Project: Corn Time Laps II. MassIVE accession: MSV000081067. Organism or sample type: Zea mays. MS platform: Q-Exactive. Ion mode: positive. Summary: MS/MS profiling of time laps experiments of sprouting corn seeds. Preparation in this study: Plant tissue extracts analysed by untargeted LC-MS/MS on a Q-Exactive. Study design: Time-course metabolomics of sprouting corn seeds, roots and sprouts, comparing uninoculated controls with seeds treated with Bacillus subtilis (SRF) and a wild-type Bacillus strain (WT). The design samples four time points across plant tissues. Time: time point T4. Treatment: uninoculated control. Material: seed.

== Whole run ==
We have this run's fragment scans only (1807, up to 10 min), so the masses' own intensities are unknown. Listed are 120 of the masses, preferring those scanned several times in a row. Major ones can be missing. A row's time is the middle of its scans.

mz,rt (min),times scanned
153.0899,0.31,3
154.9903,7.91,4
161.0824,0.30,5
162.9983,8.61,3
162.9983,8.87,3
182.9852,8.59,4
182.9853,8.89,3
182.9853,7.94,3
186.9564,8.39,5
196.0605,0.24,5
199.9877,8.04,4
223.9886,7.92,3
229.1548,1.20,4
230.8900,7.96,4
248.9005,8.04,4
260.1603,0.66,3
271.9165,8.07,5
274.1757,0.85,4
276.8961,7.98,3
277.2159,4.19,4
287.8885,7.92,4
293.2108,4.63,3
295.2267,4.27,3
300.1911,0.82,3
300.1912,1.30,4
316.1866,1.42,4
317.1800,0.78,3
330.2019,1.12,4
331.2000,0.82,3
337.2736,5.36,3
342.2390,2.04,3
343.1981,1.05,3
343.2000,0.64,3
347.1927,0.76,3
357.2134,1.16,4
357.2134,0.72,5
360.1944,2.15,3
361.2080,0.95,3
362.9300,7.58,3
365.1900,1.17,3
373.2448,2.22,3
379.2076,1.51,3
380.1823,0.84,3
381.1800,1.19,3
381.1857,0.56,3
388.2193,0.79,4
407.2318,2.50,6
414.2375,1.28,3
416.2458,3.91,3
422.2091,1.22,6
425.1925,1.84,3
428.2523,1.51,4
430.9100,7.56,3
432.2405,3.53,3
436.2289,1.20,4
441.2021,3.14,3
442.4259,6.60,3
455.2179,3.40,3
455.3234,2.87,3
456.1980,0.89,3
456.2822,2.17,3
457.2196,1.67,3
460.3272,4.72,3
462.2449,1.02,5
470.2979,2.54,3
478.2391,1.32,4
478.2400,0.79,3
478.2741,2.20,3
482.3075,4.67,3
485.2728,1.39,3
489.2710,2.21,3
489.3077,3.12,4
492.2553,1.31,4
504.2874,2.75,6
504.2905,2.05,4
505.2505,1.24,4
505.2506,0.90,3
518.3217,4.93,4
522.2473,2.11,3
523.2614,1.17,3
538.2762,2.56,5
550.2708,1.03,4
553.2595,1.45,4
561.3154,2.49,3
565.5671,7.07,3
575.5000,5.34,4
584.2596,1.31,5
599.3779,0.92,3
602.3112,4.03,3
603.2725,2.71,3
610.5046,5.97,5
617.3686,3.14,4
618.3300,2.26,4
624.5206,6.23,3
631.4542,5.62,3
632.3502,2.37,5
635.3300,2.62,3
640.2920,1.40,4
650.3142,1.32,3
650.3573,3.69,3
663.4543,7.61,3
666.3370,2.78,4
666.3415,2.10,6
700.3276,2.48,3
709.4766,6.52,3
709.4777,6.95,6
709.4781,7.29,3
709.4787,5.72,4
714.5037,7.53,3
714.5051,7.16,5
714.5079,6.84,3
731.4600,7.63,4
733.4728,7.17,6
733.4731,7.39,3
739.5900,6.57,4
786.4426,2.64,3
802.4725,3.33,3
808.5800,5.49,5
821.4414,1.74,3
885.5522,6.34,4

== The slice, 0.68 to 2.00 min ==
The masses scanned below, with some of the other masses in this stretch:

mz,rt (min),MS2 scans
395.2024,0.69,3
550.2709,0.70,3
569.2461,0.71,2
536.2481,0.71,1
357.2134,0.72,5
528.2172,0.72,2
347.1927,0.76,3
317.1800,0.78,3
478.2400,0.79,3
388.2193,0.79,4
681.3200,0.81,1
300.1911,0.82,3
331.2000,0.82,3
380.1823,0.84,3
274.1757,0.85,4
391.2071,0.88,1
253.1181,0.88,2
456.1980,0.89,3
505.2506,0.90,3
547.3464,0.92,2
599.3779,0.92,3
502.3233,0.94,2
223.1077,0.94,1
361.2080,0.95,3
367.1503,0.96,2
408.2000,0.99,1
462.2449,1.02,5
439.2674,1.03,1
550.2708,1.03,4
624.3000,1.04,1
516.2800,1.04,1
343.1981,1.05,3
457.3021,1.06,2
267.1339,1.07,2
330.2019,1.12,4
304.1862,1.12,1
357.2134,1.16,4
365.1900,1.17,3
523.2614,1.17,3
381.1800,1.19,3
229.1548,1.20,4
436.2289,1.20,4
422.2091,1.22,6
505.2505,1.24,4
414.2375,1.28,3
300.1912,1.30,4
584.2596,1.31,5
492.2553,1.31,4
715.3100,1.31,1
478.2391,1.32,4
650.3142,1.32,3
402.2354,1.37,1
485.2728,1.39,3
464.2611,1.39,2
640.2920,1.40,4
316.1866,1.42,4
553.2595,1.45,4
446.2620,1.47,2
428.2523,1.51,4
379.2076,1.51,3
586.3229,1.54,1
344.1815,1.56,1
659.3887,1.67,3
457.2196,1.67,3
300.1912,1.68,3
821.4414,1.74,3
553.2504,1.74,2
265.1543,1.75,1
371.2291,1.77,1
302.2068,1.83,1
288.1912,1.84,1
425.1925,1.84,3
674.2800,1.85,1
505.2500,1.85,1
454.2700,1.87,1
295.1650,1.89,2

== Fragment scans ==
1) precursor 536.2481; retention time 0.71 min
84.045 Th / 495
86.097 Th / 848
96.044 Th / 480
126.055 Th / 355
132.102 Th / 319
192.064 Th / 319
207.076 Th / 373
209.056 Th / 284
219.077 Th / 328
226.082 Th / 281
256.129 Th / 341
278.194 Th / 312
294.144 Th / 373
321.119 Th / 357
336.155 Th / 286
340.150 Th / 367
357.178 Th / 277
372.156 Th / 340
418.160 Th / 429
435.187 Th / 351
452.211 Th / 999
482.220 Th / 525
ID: By mass alone: 86.097 C5H12N+, 84.045 C4H6NO+. Possible markers: 86.097 (leucine or isoleucine immonium), 84.045 (glutamate or glutamine fragment).

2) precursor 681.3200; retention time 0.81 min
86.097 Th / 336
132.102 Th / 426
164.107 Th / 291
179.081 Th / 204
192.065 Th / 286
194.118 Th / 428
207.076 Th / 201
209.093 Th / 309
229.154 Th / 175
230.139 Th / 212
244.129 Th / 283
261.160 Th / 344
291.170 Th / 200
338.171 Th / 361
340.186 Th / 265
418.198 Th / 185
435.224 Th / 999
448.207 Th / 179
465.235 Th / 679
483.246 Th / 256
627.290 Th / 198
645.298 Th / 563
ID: Neutral losses: 2 H2O to 645.298, 3 H2O to 627.290. By mass alone: 86.097 C5H12N+. Possible markers: 86.097 (leucine or isoleucine immonium). Candidate ion formulas, none certain: C37H49N2O8S+, score 0.16.

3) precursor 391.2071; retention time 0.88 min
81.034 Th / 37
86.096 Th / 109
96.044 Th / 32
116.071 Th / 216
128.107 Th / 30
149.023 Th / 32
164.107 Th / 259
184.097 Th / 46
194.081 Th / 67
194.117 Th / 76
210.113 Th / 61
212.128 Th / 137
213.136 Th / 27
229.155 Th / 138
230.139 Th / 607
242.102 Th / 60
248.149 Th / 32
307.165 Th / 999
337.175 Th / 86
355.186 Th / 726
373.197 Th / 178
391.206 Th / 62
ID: Ion C17H31N2O8+, likely [M+H]+ of C17H30N2O8; structure open. Confidence 0.99. Likely class: Carboxylic acids and derivatives.
Candidates for C17H30N2O8 [M+H]+, with the chance of each:
CC(C)CC(NCC(=O)C(O)C(O)C(O)CO)C(=O)N1CCCC1C(=O)O (in silico), p=15%
other, p=85%
Peaks:
391.206 = precursor
373.197 = C17H29N2O7+
355.186 = C17H27N2O6+
337.175 = C17H25N2O5+
307.165 = C16H23N2O4+
242.102 = C11H16NO5+
230.139 = C11H20NO4+
229.155 = C11H21N2O3+
212.128 = C11H18NO3+
210.113 = C11H16NO3+
194.117 = C11H16NO2+
194.081 = C10H12NO3+
184.097 = C9H14NO3+
164.107 = C10H14NO+
116.071 = C5H10NO2+
86.096 = C5H12N+

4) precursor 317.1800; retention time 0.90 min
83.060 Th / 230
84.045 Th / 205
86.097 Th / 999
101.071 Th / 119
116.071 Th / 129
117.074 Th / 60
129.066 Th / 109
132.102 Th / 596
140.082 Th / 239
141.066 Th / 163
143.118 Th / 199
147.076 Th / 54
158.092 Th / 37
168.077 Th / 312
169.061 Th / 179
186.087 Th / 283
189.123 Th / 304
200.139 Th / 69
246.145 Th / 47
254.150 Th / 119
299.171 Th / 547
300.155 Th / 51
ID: Ion C13H25N4O5+, likely [M+H]+ of C13H24N4O5; structure open. Confidence 1.00.
Peaks:
300.155 = C13H22N3O5+
299.171 = C13H23N4O4+
254.150 = C12H20N3O3+
246.145 = C10H20N3O4+
200.139 = C9H18N3O2+
189.123 = C8H17N2O3+
186.087 = C7H12N3O3+
169.061 = C7H9N2O3+
168.077 = C7H10N3O2+
147.076 = C5H11N2O3+
143.118 = C7H15N2O+
141.066 = C6H9N2O2+
140.082 = C6H10N3O+
132.102 = C6H14NO2+
129.066 = C5H9N2O2+
116.071 = C5H10NO2+
101.071 = C4H9N2O+
86.097 = C5H12N+
84.045 = C4H6NO+
83.060 = C4H7N2+

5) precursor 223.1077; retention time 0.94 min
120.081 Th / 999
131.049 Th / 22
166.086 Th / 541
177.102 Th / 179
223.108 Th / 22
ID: [M+H]+ of Glycyl-L-phenylalanine (C11H14N2O3); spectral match. NCC(=O)NC(Cc1ccccc1)C(=O)O. (Organic acids and derivatives > Carboxylic acids and derivatives).
Peaks:
223.108 = precursor
177.102 = C10H13N2O+
166.086 = C9H12NO2+ (piece *NC(Cc1ccccc1)C(=O)O)
131.049 = C9H7O+
120.081 = C8H10N+ phenylalanine immonium

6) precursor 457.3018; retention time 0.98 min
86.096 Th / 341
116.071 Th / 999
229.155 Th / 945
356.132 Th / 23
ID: The ion is C22H41N4O6+. Confidence 0.98. Likely class: Carboxylic acids and derivatives.
Peaks:
229.155 = C11H21N2O3+
116.071 = C5H10NO2+
86.096 = C5H12N+

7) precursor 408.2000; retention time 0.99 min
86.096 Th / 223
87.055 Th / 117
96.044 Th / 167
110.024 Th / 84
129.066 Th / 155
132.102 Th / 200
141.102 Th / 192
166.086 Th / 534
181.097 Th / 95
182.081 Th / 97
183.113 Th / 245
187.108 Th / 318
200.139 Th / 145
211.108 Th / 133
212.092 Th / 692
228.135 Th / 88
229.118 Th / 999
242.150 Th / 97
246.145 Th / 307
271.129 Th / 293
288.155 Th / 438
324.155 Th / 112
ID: Ion C16H30N3O9+, likely [M+H]+ of C16H29N3O9; structure open. Confidence 1.00.
Candidates for C16H29N3O9 [M+H]+, with the chance of each:
CC(C)CC(NC(=O)C(N)CC(=O)NC1OC(CO)C(O)C(O)C1O)C(=O)O (in silico), p=11%
CCC(C)C(NC(=O)C(N)CC(=O)NC1OC(CO)C(O)C(O)C1O)C(=O)O (in silico), p=4%
other, p=85%
Peaks:
324.155 = C15H22N3O5+
288.155 = C12H22N3O5+
271.129 = C12H19N2O5+
246.145 = C10H20N3O4+
242.150 = C11H20N3O3+
229.118 = C10H17N2O4+
228.135 = C10H18N3O3+
212.092 = C10H14NO4+
211.108 = C10H15N2O3+
200.139 = C9H18N3O2+
187.108 = C8H15N2O3+
183.113 = C9H15N2O2+
182.081 = C9H12NO3+
181.097 = C9H13N2O2+
166.086 = C9H12NO2+
141.102 = C7H13N2O+
132.102 = C6H14NO2+
129.066 = C5H9N2O2+
110.024 = C5H4NO2+
96.044 = C5H6NO+
87.055 = C3H7N2O+
86.096 = C5H12N+

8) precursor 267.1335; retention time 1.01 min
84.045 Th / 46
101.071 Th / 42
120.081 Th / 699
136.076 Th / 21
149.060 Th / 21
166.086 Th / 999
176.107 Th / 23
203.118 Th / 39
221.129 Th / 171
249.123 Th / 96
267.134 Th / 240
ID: The ion is C13H19N2O4+. Confidence 1.00. Likely class: Carboxylic acids and derivatives.
Peaks:
267.134 = precursor
249.123 = C13H17N2O3+
221.129 = C12H17N2O2+
166.086 = C9H12NO2+
120.081 = C8H10N+
101.071 = C4H9N2O+
84.045 = C4H6NO+

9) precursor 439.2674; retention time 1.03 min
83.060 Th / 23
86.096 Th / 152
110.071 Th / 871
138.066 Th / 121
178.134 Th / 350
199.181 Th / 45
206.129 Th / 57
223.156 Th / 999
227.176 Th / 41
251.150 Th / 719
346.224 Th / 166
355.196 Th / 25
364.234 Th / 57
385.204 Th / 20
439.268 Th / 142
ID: Ion C20H35N6O5+, likely [M+H]+ of C20H34N6O5; structure open. Confidence 1.00. Likely class: Polypeptides.
Peaks:
439.268 = precursor
364.234 = C18H30N5O3+
346.224 = C18H28N5O2+
251.150 = C12H19N4O2+
227.176 = C12H23N2O2+
223.156 = C11H19N4O+
206.129 = C11H16N3O+
199.181 = C11H23N2O+
178.134 = C10H16N3+
138.066 = C6H8N3O+
110.071 = C5H8N3+
86.096 = C5H12N+

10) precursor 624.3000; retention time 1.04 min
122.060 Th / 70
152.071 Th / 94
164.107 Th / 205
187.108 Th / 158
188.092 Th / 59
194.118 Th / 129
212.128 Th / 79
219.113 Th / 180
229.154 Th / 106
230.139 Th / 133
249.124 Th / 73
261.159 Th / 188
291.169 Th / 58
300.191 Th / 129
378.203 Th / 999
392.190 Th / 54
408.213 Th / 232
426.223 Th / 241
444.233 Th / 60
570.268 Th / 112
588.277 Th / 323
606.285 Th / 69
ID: Neutral losses: 3 H2O to 570.268. By mass alone: 152.071 C8H10NO2+.

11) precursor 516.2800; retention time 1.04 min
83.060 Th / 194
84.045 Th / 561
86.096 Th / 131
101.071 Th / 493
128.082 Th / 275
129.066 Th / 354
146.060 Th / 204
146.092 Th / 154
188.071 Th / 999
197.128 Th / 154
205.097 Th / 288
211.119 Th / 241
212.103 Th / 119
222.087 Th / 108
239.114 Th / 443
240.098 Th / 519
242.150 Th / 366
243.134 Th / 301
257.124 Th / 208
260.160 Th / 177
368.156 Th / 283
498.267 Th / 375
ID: Ion C21H38N7O8+, likely [M+H]+ of C21H37N7O8; structure open. A better scan would help confirm this. Confidence 0.72.
Peaks:
498.267 = C21H36N7O7+
368.156 = C15H22N5O6+
260.160 = C11H22N3O4+
243.134 = C11H19N2O4+
242.150 = C11H20N3O3+
222.087 = C10H12N3O3+
212.103 = C9H14N3O3+
211.119 = C9H15N4O2+
205.097 = C11H13N2O2+
197.128 = C10H17N2O2+
188.071 = C11H10NO2+
146.092 = C5H12N3O2+
146.060 = C9H8NO+
129.066 = C5H9N2O2+
128.082 = C5H10N3O+
101.071 = C4H9N2O+
86.096 = C5H12N+
84.045 = C4H6NO+
83.060 = C4H7N2+

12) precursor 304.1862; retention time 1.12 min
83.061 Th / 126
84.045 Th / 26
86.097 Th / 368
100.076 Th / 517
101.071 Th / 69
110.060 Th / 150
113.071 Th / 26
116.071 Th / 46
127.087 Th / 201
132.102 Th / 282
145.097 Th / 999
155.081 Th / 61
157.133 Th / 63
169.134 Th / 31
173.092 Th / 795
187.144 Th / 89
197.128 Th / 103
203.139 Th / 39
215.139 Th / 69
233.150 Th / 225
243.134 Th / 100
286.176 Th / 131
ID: Ion C13H26N3O5+, likely [M+H]+ of C13H25N3O5; structure open. Confidence 0.98. Likely class: Polypeptides.
Candidates for C13H25N3O5 [M+H]+, with the chance of each:
Ala-Thr-Leu, CC(C)CC(NC(=O)C(NC(=O)C(C)N)C(C)O)C(=O)O, p=11%
Thr-Ala-Leu, CC(C)CC(NC(=O)C(C)NC(=O)C(N)C(C)O)C(=O)O, p=6%
Ala-Thr-Ile, CCC(C)C(NC(=O)C(NC(=O)C(C)N)C(C)O)C(=O)O, p=4%
other, p=79%
Peaks:
286.176 = C13H24N3O4+
243.134 = C11H19N2O4+
233.150 = C10H21N2O4+
215.139 = C10H19N2O3+
197.128 = C10H17N2O2+
187.144 = C9H19N2O2+
173.092 = C7H13N2O3+
157.133 = C8H17N2O+
155.081 = C7H11N2O2+
145.097 = C6H13N2O2+
132.102 = C6H14NO2+
127.087 = C6H11N2O+
116.071 = C5H10NO2+
110.060 = C6H8NO+
101.071 = C4H9N2O+
100.076 = C5H10NO+
86.097 = C5H12N+
83.061 = C4H7N2+

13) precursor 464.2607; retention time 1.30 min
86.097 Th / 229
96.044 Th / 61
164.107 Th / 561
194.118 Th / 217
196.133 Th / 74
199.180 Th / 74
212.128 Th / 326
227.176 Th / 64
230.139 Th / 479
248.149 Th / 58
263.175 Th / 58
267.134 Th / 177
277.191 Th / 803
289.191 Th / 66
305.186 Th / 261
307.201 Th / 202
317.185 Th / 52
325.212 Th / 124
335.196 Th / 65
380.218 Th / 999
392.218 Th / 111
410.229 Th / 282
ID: Ion C20H38N3O9+, likely [M+H]+ of C20H37N3O9; structure open. Confidence 0.98. Likely class: Carboxylic acids and derivatives.
Candidates for C20H37N3O9 [M+H]+, with the chance of each:
CC(C)CC(NCC(=O)C(O)C(O)C(O)CO)C(=O)NC(CC(C)C)C(=O)NCC(=O)O (in silico), p=11%
other, p=89%
Peaks:
410.229 = C20H32N3O6+
392.218 = C20H30N3O5+
380.218 = C19H30N3O5+
335.196 = C18H27N2O4+
325.212 = C17H29N2O4+
317.185 = C18H25N2O3+
307.201 = C17H27N2O3+
305.186 = C17H25N2O3+
289.191 = C17H25N2O2+
248.149 = C11H22NO5+
230.139 = C11H20NO4+
227.176 = C12H23N2O2+
212.128 = C11H18NO3+
199.180 = C11H23N2O+
196.133 = C11H18NO2+
194.118 = C11H16NO2+
164.107 = C10H14NO+
96.044 = C5H6NO+
86.097 = C5H12N+

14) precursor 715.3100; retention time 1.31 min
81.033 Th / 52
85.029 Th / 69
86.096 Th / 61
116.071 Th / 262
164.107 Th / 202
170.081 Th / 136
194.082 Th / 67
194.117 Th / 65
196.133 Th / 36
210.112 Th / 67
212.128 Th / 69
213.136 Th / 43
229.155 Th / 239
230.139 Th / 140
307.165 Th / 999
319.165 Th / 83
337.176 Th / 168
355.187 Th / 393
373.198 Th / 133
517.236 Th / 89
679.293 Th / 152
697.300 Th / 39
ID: Level 4: C29H50N2O18 | [M+H]+.
Peaks:
679.293 = C29H47N2O16+
373.198 = C17H29N2O7+
355.187 = C17H27N2O6+
337.176 = C17H25N2O5+
319.165 = C17H23N2O4+
307.165 = C16H23N2O4+
230.139 = C11H20NO4+
229.155 = C11H21N2O3+
212.128 = C11H18NO3+
210.112 = C11H16NO3+
194.117 = C11H16NO2+
194.082 = C10H12NO3+
170.081 = C8H12NO3+
164.107 = C10H14NO+
116.071 = C5H10NO2+
86.096 = C5H12N+
85.029 = C4H5O2+
81.033 = C5H5O+

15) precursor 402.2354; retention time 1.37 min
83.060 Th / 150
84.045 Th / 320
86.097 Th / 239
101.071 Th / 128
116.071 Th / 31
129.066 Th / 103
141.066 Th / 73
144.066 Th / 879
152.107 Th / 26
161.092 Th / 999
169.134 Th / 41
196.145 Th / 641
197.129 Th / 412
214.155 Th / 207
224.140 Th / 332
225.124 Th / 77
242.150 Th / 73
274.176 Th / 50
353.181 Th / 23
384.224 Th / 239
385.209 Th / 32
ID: Ion C17H32N5O6+, likely [M+H]+ of C17H31N5O6; structure open. Confidence 1.00. Likely class: Polypeptides.
Candidates for C17H31N5O6 [M+H]+, with the chance of each:
COC(=O)C(CCC(N)=O)NC(=O)C(CC(C)C)NC(=O)C(N)CCC(N)=O (in silico), p=19%
other, p=81%
Peaks:
384.224 = C17H30N5O5+
274.176 = C12H24N3O4+
242.150 = C11H20N3O3+
225.124 = C11H17N2O3+
224.140 = C11H18N3O2+
214.155 = C10H20N3O2+
197.129 = C10H17N2O2+
196.145 = C10H18N3O+
169.134 = C9H17N2O+
161.092 = C6H13N2O3+
144.066 = C6H10NO3+
141.066 = C6H9N2O2+
129.066 = C5H9N2O2+
101.071 = C4H9N2O+
86.097 = C5H12N+
84.045 = C4H6NO+
83.060 = C4H7N2+

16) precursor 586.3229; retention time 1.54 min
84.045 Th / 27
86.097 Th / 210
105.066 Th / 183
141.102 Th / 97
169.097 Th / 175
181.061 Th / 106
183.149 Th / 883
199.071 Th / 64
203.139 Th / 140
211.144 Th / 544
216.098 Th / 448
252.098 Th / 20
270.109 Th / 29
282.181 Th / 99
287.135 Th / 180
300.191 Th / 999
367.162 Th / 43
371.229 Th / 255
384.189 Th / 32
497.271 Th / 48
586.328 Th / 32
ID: Ion C25H44N7O9+, likely [M+H]+ of C25H43N7O9; structure open. Confidence 0.77.
Peaks:
497.271 = C22H37N6O7+
367.162 = C16H23N4O6+
300.191 = C14H26N3O4+
282.181 = C14H24N3O3+
211.144 = C11H19N2O2+
203.139 = C9H19N2O3+
199.071 = C8H11N2O4+
183.149 = C10H19N2O+
181.061 = C8H9N2O3+
169.097 = C8H13N2O2+
141.102 = C7H13N2O+
105.066 = C3H9N2O2+
86.097 = C5H12N+

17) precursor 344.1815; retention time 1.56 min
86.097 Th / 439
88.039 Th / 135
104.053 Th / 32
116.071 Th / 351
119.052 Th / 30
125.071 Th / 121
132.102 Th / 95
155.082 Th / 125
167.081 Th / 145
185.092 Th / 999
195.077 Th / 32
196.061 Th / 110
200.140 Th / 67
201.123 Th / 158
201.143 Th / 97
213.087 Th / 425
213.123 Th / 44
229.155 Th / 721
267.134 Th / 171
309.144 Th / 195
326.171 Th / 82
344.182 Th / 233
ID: [M+H]+ of C15H25N3O6; a weak lead is Asp-Pro-Ile, CCC(C)C(NC(=O)C1CCCN1C(=O)C(N)CC(=O)O)C(=O)O or something close to it. Confidence 0.52.
Candidates for C15H25N3O6 [M+H]+, with the chance of each:
Asp-Pro-Ile, CCC(C)C(NC(=O)C1CCCN1C(=O)C(N)CC(=O)O)C(=O)O, p=34%
Asp-Pro-Leu, CC(C)CC(NC(=O)C1CCCN1C(=O)C(N)CC(=O)O)C(=O)O, p=16%
other, p=50%
Peaks:
344.182 = precursor
326.171 = C15H24N3O5+
309.144 = C15H21N2O5+
267.134 = C13H19N2O4+
229.155 = C11H21N2O3+
213.123 = C10H17N2O3+
213.087 = C9H13N2O4+
201.123 = C9H17N2O3+
200.140 = C9H18N3O2+
196.061 = C9H10NO4+
185.092 = C8H13N2O3+
167.081 = C8H11N2O2+
155.082 = C7H11N2O2+
132.102 = C6H14NO2+
125.071 = C6H9N2O+
116.071 = C5H10NO2+
88.039 = C3H6NO2+
86.097 = C5H12N+

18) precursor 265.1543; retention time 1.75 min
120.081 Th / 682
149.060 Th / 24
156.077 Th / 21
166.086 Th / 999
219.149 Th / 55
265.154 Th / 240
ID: [M+H]+ of C14H20N2O3; a weak lead is 2-(5-aminopentanoylamino)-3-phenylpropanoic acid, NCCCCC(=O)NC(Cc1ccccc1)C(=O)O or something close to it. Confidence 0.51. Likely class: Carboxylic acids and derivatives.
Candidates for C14H20N2O3 [M+H]+, with the chance of each:
2-(5-aminopentanoylamino)-3-phenylpropanoic acid, NCCCCC(=O)NC(Cc1ccccc1)C(=O)O, p=24%
2-(4-aminopentanoylamino)-3-phenylpropanoic acid, CC(N)CCC(=O)NC(Cc1ccccc1)C(=O)O, p=11%
2-[(4-amino-2-methylbutanoyl)amino]-3-phenylpropanoic acid, CC(CCN)C(=O)NC(Cc1ccccc1)C(=O)O, p=4%
other, p=61%
Peaks:
265.154 = precursor
219.149 = C13H19N2O+
166.086 = C9H12NO2+
120.081 = C8H10N+

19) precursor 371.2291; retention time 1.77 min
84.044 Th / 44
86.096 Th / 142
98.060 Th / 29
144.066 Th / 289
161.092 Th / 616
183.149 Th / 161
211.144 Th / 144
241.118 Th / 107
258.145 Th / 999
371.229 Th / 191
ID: Ion C17H31N4O5+, likely [M+H]+ of C17H30N4O5; structure open. Confidence 0.99.
Candidates for C17H30N4O5 [M+H]+, with the chance of each:
COC(=O)C(CCC(N)=O)NC(=O)C1CCCN1C(=O)C(N)CC(C)C (in silico), p=6%
CCC(C)C(N)C(=O)N1CCCC1C(=O)NC(CCC(N)=O)C(=O)OC (in silico), p=6%
other, p=88%
Peaks:
371.229 = precursor
258.145 = C11H20N3O4+
241.118 = C11H17N2O4+
211.144 = C11H19N2O2+
183.149 = C10H19N2O+
161.092 = C6H13N2O3+
144.066 = C6H10NO3+
86.096 = C5H12N+
84.044 = C4H6NO+

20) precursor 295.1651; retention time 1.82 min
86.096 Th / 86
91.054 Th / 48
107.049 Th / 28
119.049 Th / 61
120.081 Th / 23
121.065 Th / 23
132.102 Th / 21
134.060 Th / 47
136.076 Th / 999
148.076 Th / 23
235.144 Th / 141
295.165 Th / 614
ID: H-Tyr-Leu-OH, CC(C)CC(NC(=O)C(N)Cc1ccc(O)cc1)C(=O)O or a close isomer (C15H22N2O4, [M+H]+). Confidence 0.91. Likely class: Carboxylic acids and derivatives.
Candidates for C15H22N2O4 [M+H]+, with the chance of each:
H-Tyr-Leu-OH, CC(C)CC(NC(=O)C(N)Cc1ccc(O)cc1)C(=O)O, p=39%
H-Tyr-Ile-OH, CCC(C)C(NC(=O)C(N)Cc1ccc(O)cc1)C(=O)O, p=9%
other, p=52%
Peaks:
295.165 = precursor
235.144 = C13H19N2O2+
136.076 = C8H10NO+
134.060 = C8H8NO+
119.049 = C8H7O+
91.054 = C7H7+
86.096 = C5H12N+

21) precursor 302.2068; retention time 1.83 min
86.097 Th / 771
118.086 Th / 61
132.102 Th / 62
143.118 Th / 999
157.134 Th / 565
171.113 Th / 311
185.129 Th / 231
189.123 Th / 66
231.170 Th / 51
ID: Ion C14H28N3O4+, likely [M+H]+ of C14H27N3O4; structure open. Confidence 0.99.
Candidates for C14H27N3O4 [M+H]+, with the chance of each:
Ala-Val-Leu, CC(C)CC(NC(=O)C(NC(=O)C(C)N)C(C)C)C(=O)O, p=9%
Ala-Val-Ile, CCC(C)C(NC(=O)C(NC(=O)C(C)N)C(C)C)C(=O)O, p=6%
other, p=85%
Peaks:
231.170 = C11H23N2O3+
189.123 = C8H17N2O3+
185.129 = C9H17N2O2+
171.113 = C8H15N2O2+
157.134 = C8H17N2O+
143.118 = C7H15N2O+
132.102 = C6H14NO2+
118.086 = C5H12NO2+
86.097 = C5H12N+

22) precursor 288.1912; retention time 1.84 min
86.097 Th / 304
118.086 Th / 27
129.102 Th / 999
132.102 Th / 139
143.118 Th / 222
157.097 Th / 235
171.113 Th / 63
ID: Ion C13H26N3O4+, likely [M+H]+ of C13H25N3O4; structure open. Confidence 0.97.
Candidates for C13H25N3O4 [M+H]+, with the chance of each:
Gly-Val-Leu, CC(C)CC(NC(=O)C(NC(=O)CN)C(C)C)C(=O)O, p=32%
Gly-Val-Ile, CCC(C)C(NC(=O)C(NC(=O)CN)C(C)C)C(=O)O, p=7%
other, p=61%
Peaks:
171.113 = C8H15N2O2+
157.097 = C7H13N2O2+
143.118 = C7H15N2O+
132.102 = C6H14NO2+
129.102 = C6H13N2O+
86.097 = C5H12N+

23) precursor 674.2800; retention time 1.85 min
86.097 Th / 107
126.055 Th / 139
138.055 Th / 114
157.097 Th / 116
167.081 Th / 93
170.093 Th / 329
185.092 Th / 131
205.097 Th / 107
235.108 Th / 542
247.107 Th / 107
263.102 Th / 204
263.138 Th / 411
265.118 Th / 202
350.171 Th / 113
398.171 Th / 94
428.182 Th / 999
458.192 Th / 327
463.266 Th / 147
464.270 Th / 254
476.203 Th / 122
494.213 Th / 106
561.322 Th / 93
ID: By mass alone: 86.097 C5H12N+.

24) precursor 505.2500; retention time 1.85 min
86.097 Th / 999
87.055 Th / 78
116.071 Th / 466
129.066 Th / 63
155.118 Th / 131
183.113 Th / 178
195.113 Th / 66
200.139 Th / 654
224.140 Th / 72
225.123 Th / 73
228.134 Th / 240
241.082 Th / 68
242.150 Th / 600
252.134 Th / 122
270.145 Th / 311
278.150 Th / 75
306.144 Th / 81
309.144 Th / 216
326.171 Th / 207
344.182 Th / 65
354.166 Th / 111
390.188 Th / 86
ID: Ion C21H37N4O10+, likely [M+H]+ of C21H36N4O10; structure open. Confidence 0.97. Likely class: Carboxylic acids and derivatives.
Peaks:
390.188 = C16H28N3O8+
354.166 = C16H24N3O6+
344.182 = C15H26N3O6+
326.171 = C15H24N3O5+
309.144 = C15H21N2O5+
278.150 = C14H20N3O3+
270.145 = C12H20N3O4+
252.134 = C12H18N3O3+
242.150 = C11H20N3O3+
241.082 = C10H13N2O5+
228.134 = C10H18N3O3+
225.123 = C11H17N2O3+
224.140 = C11H18N3O2+
200.139 = C9H18N3O2+
195.113 = C10H15N2O2+
183.113 = C9H15N2O2+
155.118 = C8H15N2O+
129.066 = C5H9N2O2+
116.071 = C5H10NO2+
87.055 = C3H7N2O+
86.097 = C5H12N+

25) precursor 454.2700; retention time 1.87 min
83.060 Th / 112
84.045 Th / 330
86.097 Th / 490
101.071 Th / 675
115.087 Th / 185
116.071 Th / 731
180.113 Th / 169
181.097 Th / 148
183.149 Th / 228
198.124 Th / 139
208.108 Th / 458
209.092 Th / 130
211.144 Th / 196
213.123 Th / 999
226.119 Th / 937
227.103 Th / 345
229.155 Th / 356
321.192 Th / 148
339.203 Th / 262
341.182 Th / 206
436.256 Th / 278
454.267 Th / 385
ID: Candidate ion formulas, none certain: C26H36N3O4+, score 0.89. Top candidate: [M+H]+ of C26H35N3O4. Assuming C26H36N3O4+: fragment formulas: 229.155 C11H21N2O3+, 227.103 C10H15N2O4+, 226.119 C10H16N3O3+, 213.123 C10H17N2O3+, 211.144 C11H19N2O2+, 209.092 C10H13N2O3+, 208.108 C10H14N3O2+, 198.124 C9H16N3O2+, 183.149 C10H19N2O+, 181.097 C9H13N2O2+, 180.113 C9H14N3O+, 116.071 C5H10NO2+, 115.087 C5H11N2O+, 101.071 C4H9N2O+, 86.097 C5H12N+, 84.045 C4H6NO+, 83.060 C4H7N2+.

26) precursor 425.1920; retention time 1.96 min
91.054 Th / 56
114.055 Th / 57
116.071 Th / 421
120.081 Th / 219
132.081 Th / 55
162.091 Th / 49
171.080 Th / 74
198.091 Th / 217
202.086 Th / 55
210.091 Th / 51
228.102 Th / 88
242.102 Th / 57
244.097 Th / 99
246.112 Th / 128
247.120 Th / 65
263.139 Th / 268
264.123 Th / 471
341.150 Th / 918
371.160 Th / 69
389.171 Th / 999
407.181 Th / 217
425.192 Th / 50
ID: Ion C20H29N2O8+, likely [M+H]+ of C20H28N2O8; structure open. Confidence 0.95. Likely class: Carboxylic acids and derivatives.
Candidates for C20H28N2O8 [M+H]+, with the chance of each:
O=C(CNC(Cc1ccccc1)C(=O)N1CCCC1C(=O)O)C(O)C(O)C(O)CO (in silico), p=13%
O=C(O)C1CCCN1C(=O)C(Cc1ccccc1)NCC1(O)OC(CO)C(O)C1O (in silico), p=4%
other, p=83%
Peaks:
425.192 = precursor
407.181 = C20H27N2O7+
389.171 = C20H25N2O6+
371.160 = C20H23N2O5+
341.150 = C19H21N2O4+
264.123 = C14H18NO4+
263.139 = C14H19N2O3+
246.112 = C14H16NO3+
244.097 = C14H14NO3+
242.102 = C11H16NO5+
228.102 = C14H14NO2+
210.091 = C14H12NO+
202.086 = C12H12NO2+
198.091 = C13H12NO+
171.080 = C12H11O+
162.091 = C10H12NO+
132.081 = C9H10N+
120.081 = C8H10N+
116.071 = C5H10NO2+
114.055 = C5H8NO2+
91.054 = C7H7+

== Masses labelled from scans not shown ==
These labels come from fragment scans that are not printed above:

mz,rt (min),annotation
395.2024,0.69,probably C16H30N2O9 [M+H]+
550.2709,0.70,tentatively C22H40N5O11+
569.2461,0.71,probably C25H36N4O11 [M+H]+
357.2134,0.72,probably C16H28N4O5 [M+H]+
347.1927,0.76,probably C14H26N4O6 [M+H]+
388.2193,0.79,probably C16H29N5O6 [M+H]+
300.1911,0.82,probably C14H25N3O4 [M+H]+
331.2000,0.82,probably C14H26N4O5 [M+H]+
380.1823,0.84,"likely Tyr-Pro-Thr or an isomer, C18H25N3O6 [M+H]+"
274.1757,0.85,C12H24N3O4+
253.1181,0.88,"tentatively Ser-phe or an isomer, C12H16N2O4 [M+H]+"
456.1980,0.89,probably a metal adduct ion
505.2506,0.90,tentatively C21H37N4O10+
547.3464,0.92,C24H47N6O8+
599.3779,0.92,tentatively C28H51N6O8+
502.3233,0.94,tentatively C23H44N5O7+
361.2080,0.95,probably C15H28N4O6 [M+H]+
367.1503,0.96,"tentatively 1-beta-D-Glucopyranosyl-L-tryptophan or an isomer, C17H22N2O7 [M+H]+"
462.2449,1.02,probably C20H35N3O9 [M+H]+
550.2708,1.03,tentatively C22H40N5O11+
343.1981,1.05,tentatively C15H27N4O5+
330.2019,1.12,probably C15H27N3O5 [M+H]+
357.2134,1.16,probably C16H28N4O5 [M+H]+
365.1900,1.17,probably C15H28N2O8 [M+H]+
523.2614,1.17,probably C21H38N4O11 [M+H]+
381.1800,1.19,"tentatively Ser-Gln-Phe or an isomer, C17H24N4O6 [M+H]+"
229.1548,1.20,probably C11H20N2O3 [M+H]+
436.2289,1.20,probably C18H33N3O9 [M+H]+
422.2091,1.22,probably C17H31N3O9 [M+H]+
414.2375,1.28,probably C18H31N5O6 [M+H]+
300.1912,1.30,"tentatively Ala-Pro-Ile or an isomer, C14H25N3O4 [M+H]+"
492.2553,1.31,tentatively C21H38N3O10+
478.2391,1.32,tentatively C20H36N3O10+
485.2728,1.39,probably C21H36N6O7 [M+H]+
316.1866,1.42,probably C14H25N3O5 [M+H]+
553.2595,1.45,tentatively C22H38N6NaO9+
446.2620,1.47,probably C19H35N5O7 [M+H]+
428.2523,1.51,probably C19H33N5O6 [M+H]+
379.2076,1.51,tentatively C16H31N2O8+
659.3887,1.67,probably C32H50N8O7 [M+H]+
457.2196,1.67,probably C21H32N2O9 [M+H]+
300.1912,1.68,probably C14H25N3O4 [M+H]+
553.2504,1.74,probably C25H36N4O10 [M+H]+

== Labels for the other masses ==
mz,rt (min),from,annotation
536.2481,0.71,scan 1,unlabelled
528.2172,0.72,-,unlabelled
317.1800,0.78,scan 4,probably C13H24N4O5 [M+H]+
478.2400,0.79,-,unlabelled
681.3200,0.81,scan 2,unlabelled
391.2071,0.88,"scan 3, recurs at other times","probably C17H30N2O8 [M+H]+ (perhaps background, or a peak's tail)"
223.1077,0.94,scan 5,"putatively Glycyl-L-phenylalanine, C11H14N2O3 [M+H]+"
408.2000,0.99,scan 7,probably C16H29N3O9 [M+H]+
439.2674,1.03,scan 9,probably C20H34N6O5 [M+H]+
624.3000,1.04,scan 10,unlabelled
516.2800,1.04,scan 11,probably C21H37N7O8 [M+H]+
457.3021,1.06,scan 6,C22H41N4O6+
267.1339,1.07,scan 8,C13H19N2O4+
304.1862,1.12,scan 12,probably C13H25N3O5 [M+H]+
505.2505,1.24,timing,probably [M+H-H2O]+ of the molecule that gives 523.2614 (C21H38N4O11)
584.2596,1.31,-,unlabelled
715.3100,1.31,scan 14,probably C29H50N2O18 [M+H]+
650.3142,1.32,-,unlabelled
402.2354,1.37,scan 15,probably C17H31N5O6 [M+H]+
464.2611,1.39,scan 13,probably C20H37N3O9 [M+H]+
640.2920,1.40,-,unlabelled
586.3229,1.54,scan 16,probably C25H43N7O9 [M+H]+
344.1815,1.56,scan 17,"tentatively Asp-Pro-Ile or an isomer, C15H25N3O6 [M+H]+"
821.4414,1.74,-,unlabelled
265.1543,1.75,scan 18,"tentatively 2-(5-aminopentanoylamino)-3-phenylpropanoic acid or an isomer, C14H20N2O3 [M+H]+"
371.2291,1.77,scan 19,probably C17H30N4O5 [M+H]+
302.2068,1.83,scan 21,probably C14H27N3O4 [M+H]+
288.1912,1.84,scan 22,probably C13H25N3O4 [M+H]+
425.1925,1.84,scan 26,probably C20H28N2O8 [M+H]+
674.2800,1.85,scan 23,unlabelled
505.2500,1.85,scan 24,probably C21H36N4O10 [M+H]+
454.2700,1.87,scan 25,unlabelled
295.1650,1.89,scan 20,"H-Tyr-Leu-OH or an isomer, C15H22N2O4 [M+H]+"

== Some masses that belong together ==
- At 1.17 min, 2 masses probably come from one molecule, C21H38N4O11: 523.2614 [M+H]+ and 505.2505 [M+H-H2O]+.